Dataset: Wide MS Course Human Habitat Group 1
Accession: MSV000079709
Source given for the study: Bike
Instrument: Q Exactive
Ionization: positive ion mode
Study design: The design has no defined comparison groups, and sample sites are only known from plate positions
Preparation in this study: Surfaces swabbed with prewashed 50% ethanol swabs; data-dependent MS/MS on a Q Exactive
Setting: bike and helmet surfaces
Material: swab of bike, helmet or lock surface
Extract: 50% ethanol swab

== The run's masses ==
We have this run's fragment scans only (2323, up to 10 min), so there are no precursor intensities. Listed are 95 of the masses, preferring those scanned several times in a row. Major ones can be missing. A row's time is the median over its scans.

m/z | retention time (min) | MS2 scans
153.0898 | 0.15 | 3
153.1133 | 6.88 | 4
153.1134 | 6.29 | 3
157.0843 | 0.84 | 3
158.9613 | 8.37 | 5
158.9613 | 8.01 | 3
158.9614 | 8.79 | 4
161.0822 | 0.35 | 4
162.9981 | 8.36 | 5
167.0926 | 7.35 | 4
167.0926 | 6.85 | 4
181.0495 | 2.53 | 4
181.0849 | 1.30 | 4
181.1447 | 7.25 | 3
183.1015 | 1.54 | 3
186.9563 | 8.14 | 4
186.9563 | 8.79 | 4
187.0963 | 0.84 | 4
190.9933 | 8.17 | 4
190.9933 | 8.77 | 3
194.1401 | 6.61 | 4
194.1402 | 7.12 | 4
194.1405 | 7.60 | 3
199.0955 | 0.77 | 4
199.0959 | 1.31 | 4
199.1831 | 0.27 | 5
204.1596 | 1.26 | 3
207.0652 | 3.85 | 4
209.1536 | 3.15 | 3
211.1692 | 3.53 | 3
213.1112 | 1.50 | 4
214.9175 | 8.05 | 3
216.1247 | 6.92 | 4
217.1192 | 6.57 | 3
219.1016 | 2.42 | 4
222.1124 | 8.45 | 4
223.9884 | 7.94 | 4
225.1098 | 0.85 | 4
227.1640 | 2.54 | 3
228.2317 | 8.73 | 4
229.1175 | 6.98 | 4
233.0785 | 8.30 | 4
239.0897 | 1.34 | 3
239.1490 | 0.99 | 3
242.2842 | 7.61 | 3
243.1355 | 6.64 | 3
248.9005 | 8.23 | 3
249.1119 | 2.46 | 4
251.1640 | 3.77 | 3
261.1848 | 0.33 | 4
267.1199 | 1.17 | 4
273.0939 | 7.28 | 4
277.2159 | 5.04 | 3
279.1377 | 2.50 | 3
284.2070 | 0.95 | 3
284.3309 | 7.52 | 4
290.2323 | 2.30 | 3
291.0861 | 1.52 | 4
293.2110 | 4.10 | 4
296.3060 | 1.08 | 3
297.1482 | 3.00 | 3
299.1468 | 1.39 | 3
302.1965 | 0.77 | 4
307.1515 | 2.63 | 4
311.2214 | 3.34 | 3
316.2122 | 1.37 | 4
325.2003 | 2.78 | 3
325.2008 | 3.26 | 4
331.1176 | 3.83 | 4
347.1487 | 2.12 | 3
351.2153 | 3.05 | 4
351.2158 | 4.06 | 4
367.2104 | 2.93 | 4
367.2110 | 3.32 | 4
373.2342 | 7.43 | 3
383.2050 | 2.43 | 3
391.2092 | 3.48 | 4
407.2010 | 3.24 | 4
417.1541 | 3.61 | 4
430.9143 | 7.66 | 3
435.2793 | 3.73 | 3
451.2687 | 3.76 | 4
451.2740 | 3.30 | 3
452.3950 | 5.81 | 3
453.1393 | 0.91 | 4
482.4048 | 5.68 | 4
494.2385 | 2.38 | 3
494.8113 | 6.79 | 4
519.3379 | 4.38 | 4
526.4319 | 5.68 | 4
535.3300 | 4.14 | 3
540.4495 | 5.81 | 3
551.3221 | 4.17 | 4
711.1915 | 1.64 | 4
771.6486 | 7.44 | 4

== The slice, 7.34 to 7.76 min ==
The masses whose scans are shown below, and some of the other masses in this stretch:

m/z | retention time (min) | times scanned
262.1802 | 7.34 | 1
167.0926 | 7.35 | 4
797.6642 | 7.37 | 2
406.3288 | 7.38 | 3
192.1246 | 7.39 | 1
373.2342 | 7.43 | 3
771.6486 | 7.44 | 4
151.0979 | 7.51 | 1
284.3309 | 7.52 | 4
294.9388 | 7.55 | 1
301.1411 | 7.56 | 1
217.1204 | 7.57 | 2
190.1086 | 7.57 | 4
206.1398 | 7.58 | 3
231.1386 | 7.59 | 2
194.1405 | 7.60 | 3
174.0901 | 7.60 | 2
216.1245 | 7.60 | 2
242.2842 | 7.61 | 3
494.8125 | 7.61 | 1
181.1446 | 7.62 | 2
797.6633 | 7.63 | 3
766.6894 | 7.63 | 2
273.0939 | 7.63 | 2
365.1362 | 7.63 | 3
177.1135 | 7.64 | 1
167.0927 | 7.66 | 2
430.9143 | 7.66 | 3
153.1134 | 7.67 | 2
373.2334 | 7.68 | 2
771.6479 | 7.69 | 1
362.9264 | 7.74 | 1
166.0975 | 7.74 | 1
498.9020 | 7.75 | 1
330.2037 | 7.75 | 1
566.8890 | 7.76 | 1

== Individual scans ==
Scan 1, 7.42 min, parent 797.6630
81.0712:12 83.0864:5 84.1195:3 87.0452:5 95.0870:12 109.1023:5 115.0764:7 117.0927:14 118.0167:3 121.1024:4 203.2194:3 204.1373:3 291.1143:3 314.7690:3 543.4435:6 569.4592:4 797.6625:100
Best ion formula, uncertain: C51H89O6+. This scan alone may not settle the call.

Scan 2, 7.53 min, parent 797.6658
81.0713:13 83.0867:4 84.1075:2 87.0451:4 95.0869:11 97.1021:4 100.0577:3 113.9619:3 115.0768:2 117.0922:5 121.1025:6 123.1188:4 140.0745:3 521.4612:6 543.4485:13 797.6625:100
Best ion formula, uncertain: C51H89O6+.

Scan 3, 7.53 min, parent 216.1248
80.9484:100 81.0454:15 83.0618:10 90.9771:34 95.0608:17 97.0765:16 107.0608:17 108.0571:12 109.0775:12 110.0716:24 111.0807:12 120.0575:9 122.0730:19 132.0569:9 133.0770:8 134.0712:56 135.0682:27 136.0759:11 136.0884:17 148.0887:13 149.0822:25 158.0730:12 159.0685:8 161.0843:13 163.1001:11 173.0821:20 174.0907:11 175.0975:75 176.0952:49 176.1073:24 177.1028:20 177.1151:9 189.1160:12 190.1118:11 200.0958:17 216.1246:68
Best ion formula, uncertain: C11H14N5+. This spectrum alone may not be enough to confirm it.

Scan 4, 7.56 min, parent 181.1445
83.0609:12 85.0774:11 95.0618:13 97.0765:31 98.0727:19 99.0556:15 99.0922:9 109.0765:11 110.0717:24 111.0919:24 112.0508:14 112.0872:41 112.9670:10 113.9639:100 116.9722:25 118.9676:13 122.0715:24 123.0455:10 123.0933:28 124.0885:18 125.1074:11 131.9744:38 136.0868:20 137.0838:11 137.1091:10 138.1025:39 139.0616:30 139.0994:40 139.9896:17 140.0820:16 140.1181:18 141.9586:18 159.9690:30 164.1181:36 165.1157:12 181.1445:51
Best ion formula, uncertain: C9H17N4+. This spectrum alone may not be enough to confirm it. Much of the strong signal is not assigned to this ion.

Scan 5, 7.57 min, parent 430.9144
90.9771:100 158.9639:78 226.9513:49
Reads as salt cluster ion.

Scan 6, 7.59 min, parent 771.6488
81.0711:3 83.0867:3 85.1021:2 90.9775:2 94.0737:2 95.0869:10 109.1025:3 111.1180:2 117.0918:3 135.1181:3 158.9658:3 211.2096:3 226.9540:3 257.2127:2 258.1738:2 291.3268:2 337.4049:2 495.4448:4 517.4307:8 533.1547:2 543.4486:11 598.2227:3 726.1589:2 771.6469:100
Best ion formula, uncertain: C49H87O6+.

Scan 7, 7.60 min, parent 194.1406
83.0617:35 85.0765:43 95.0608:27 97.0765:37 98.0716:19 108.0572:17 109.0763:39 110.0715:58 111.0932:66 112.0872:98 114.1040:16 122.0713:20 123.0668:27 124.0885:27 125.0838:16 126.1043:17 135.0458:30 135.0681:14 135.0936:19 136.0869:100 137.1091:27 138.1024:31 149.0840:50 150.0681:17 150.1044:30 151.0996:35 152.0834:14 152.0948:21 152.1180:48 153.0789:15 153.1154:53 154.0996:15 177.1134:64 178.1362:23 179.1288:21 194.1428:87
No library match. Formula: undetermined. Losses from the precursor: NH3 to 177.1134, C3H6 to 152.0948, C2H7N to 149.0840. Low-mass fragments fit 152.1180 C8H14N3+, 138.1024 C7H12N3+, 136.0869 C7H10N3+, 122.0713 C6H8N3+, 112.0872 C5H10N3+, 110.0715 C5H8N3+, 109.0763 C6H9N2+, 97.0765 C5H9N2+, 95.0608 C5H7N2+, 85.0765 C4H9N2+.

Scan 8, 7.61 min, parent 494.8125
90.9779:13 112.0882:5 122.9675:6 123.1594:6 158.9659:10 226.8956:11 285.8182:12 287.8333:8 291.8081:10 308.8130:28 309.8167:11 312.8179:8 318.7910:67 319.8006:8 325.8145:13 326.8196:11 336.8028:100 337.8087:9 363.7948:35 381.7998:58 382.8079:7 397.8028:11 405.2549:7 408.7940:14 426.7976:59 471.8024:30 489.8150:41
Reads as inorganic or metal-containing ion.

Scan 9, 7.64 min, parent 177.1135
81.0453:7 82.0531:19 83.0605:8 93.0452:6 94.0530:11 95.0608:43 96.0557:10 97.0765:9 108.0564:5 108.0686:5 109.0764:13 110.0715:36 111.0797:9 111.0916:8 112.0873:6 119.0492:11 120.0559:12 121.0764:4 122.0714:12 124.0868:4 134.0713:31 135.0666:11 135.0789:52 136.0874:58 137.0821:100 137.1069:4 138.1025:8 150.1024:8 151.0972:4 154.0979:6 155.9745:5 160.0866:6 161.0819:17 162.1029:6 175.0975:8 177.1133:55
Ion formula C9H13N4+; adduct and structure open. This scan alone may not settle the call.
Peak formulas, by exact mass: m/z 177.1133 C9H13N4+ (precursor) | m/z 161.0819 C8H9N4+ | m/z 160.0866 C9H10N3+ | m/z 151.0972 C7H11N4+ | m/z 150.1024 C8H12N3+ | m/z 138.1025 C7H12N3+ | m/z 137.1069 C8H13N2+ | m/z 137.0821 C6H9N4+ | m/z 136.0874 C7H10N3+ | m/z 134.0713 C7H8N3+ | m/z 122.0714 C6H8N3+ | m/z 120.0559 C6H6N3+ | m/z 112.0873 C5H10N3+ | m/z 111.0916 C6H11N2+ | m/z 110.0715 C5H8N3+ | m/z 109.0764 C6H9N2+ | m/z 108.0564 C5H6N3+ | m/z 97.0765 C5H9N2+ | m/z 96.0557 C4H6N3+ | m/z 95.0608 C5H7N2+ | m/z 94.0530 C5H6N2+• | m/z 93.0452 C5H5N2+ | m/z 83.0605 C4H7N2+ | m/z 81.0453 C4H5N2+

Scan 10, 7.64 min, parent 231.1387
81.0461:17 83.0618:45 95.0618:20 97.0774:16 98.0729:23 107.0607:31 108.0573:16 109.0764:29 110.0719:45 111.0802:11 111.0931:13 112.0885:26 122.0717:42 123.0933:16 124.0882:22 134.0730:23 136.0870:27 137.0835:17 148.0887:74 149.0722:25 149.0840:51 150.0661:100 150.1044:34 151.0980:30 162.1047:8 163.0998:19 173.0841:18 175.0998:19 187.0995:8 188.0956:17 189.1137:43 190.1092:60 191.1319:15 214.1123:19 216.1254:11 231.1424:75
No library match. Formula: undetermined. Losses from the precursor: NH3 to 214.1123. Low-mass fragments fit 109.0764 C6H9N2+.

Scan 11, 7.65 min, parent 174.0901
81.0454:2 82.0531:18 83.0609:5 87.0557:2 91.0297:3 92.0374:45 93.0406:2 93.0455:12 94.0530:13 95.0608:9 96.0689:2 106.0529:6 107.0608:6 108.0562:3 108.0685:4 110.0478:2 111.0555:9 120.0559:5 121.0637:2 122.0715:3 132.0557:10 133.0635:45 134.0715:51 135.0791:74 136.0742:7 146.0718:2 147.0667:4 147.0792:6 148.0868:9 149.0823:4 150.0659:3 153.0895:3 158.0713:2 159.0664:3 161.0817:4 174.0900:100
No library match. Formula: undetermined. Low-mass fragments fit 147.0667 C7H7N4+, 134.0715 C7H8N3+, 132.0557 C7H6N3+, 120.0559 C6H6N3+, 107.0608 C6H7N2+.

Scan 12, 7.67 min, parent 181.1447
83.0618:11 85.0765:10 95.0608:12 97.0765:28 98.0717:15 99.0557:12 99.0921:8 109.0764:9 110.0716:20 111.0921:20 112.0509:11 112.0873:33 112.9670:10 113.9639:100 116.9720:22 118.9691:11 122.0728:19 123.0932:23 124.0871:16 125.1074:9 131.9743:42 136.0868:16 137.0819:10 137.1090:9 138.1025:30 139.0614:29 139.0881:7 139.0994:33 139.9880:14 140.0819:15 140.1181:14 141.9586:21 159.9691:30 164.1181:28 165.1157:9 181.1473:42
Best ion formula, uncertain: C9H17N4+. This spectrum alone may not be enough to confirm it. Much of the strong signal is not assigned to this ion.

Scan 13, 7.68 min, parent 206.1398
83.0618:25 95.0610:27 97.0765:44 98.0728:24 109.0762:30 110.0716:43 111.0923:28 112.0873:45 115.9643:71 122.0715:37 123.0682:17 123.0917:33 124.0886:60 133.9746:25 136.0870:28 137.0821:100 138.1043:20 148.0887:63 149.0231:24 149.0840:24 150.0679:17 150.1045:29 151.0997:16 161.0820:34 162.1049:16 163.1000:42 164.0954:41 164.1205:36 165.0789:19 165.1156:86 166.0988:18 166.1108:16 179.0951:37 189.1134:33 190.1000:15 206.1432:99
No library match. Formula: undetermined. Losses from the precursor: NH3 to 189.1134, C2H7N to 161.0820. Low-mass fragments fit 161.0820 C8H9N4+, 137.0821 C6H9N4+, 136.0870 C7H10N3+, 122.0715 C6H8N3+, 111.0923 C6H11N2+, 110.0716 C5H8N3+, 109.0762 C6H9N2+, 97.0765 C5H9N2+, 95.0610 C5H7N2+.

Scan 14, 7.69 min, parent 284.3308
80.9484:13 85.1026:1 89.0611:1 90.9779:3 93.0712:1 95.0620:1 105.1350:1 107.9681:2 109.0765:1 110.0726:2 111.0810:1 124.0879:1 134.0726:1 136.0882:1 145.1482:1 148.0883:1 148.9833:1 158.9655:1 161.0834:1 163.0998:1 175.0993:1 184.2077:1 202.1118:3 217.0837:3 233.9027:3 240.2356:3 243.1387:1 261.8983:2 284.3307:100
Ion formula C19H42N+; adduct and structure open. This scan alone may not settle the call.

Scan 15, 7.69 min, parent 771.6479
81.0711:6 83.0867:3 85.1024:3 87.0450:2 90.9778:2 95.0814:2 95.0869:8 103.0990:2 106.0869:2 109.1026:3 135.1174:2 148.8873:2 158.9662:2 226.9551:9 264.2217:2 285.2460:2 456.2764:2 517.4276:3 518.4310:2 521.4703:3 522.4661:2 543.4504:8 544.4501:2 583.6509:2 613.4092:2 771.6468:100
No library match. Formula: undetermined. Low-mass fragments fit 135.1174 C10H15+, 106.0869 C4H12NO2+.

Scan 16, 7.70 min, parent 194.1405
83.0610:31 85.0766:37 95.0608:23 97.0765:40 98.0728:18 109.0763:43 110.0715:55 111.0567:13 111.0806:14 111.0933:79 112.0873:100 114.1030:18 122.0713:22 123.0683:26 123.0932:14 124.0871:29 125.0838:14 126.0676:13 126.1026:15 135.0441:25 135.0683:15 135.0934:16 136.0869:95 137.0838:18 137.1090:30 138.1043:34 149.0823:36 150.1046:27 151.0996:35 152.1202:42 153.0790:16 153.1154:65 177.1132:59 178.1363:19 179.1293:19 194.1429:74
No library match. Formula: undetermined. Losses from the precursor: NH3 to 177.1132, C2H7N to 149.0823. Low-mass fragments fit 149.0823 C7H9N4+, 136.0869 C7H10N3+, 126.1026 C6H12N3+, 124.0871 C6H10N3+, 122.0713 C6H8N3+, 112.0873 C5H10N3+, 110.0715 C5H8N3+, 109.0763 C6H9N2+, 97.0765 C5H9N2+, 95.0608 C5H7N2+, 85.0766 C4H9N2+, 83.0610 C4H7N2+.

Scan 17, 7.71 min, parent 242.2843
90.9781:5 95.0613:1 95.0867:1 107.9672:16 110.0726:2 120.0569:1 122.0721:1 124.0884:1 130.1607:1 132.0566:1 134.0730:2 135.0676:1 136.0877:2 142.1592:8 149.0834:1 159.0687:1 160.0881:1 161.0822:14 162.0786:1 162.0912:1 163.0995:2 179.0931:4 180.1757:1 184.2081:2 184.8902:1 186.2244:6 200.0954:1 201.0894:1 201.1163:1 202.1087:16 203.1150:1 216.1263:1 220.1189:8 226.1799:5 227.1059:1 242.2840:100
Best ion formula, uncertain: C16H36N+.

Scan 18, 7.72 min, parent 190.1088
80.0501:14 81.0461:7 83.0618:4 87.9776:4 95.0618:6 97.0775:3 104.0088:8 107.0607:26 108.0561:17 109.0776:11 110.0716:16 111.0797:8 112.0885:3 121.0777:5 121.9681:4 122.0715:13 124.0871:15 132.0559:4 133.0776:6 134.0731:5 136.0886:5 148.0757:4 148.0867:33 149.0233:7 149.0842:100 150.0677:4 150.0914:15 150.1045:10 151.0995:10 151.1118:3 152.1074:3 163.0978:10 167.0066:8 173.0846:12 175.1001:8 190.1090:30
Ion formula C9H12N5+; adduct and structure open. This scan alone may not settle the call.

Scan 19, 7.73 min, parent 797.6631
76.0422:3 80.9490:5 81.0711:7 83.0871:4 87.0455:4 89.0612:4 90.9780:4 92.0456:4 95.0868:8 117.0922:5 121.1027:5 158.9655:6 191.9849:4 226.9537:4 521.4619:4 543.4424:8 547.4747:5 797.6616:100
Best ion formula, uncertain: C49H90NaO6+.

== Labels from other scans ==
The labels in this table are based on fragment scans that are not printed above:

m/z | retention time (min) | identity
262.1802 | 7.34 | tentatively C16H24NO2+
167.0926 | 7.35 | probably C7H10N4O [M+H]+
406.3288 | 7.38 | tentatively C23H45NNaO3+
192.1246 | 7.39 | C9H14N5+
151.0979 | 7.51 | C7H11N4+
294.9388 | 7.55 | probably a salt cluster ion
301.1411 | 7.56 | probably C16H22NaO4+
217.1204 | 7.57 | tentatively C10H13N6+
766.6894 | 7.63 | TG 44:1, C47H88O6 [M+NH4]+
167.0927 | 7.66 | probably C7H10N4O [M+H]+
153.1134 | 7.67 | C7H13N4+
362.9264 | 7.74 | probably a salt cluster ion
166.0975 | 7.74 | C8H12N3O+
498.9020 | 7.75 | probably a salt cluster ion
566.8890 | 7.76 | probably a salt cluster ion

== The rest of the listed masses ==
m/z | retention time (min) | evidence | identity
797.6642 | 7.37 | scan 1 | tentatively C51H89O6+
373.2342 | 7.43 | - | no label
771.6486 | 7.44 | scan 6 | tentatively C49H87O6+
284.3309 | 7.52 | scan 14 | probably C19H42N+
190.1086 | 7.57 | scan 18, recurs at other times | probably C9H12N5+ (perhaps background, or a peak's tail)
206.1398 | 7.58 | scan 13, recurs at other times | no label (perhaps background, or a peak's tail)
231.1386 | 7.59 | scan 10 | no label
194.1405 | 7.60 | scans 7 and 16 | no label
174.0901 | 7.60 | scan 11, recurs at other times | no label (perhaps background, or a peak's tail)
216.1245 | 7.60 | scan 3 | tentatively C11H14N5+
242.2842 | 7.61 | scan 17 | tentatively C16H36N+
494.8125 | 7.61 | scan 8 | probably an inorganic or metal-containing ion
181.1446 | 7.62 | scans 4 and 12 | tentatively C9H17N4+ (the spectrum may be mixed)
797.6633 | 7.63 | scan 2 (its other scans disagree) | tentatively C51H89O6+
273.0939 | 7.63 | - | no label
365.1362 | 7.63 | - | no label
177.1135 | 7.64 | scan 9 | probably C9H13N4+
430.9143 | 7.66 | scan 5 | probably a salt cluster ion
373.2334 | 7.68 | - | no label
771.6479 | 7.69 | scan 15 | no label
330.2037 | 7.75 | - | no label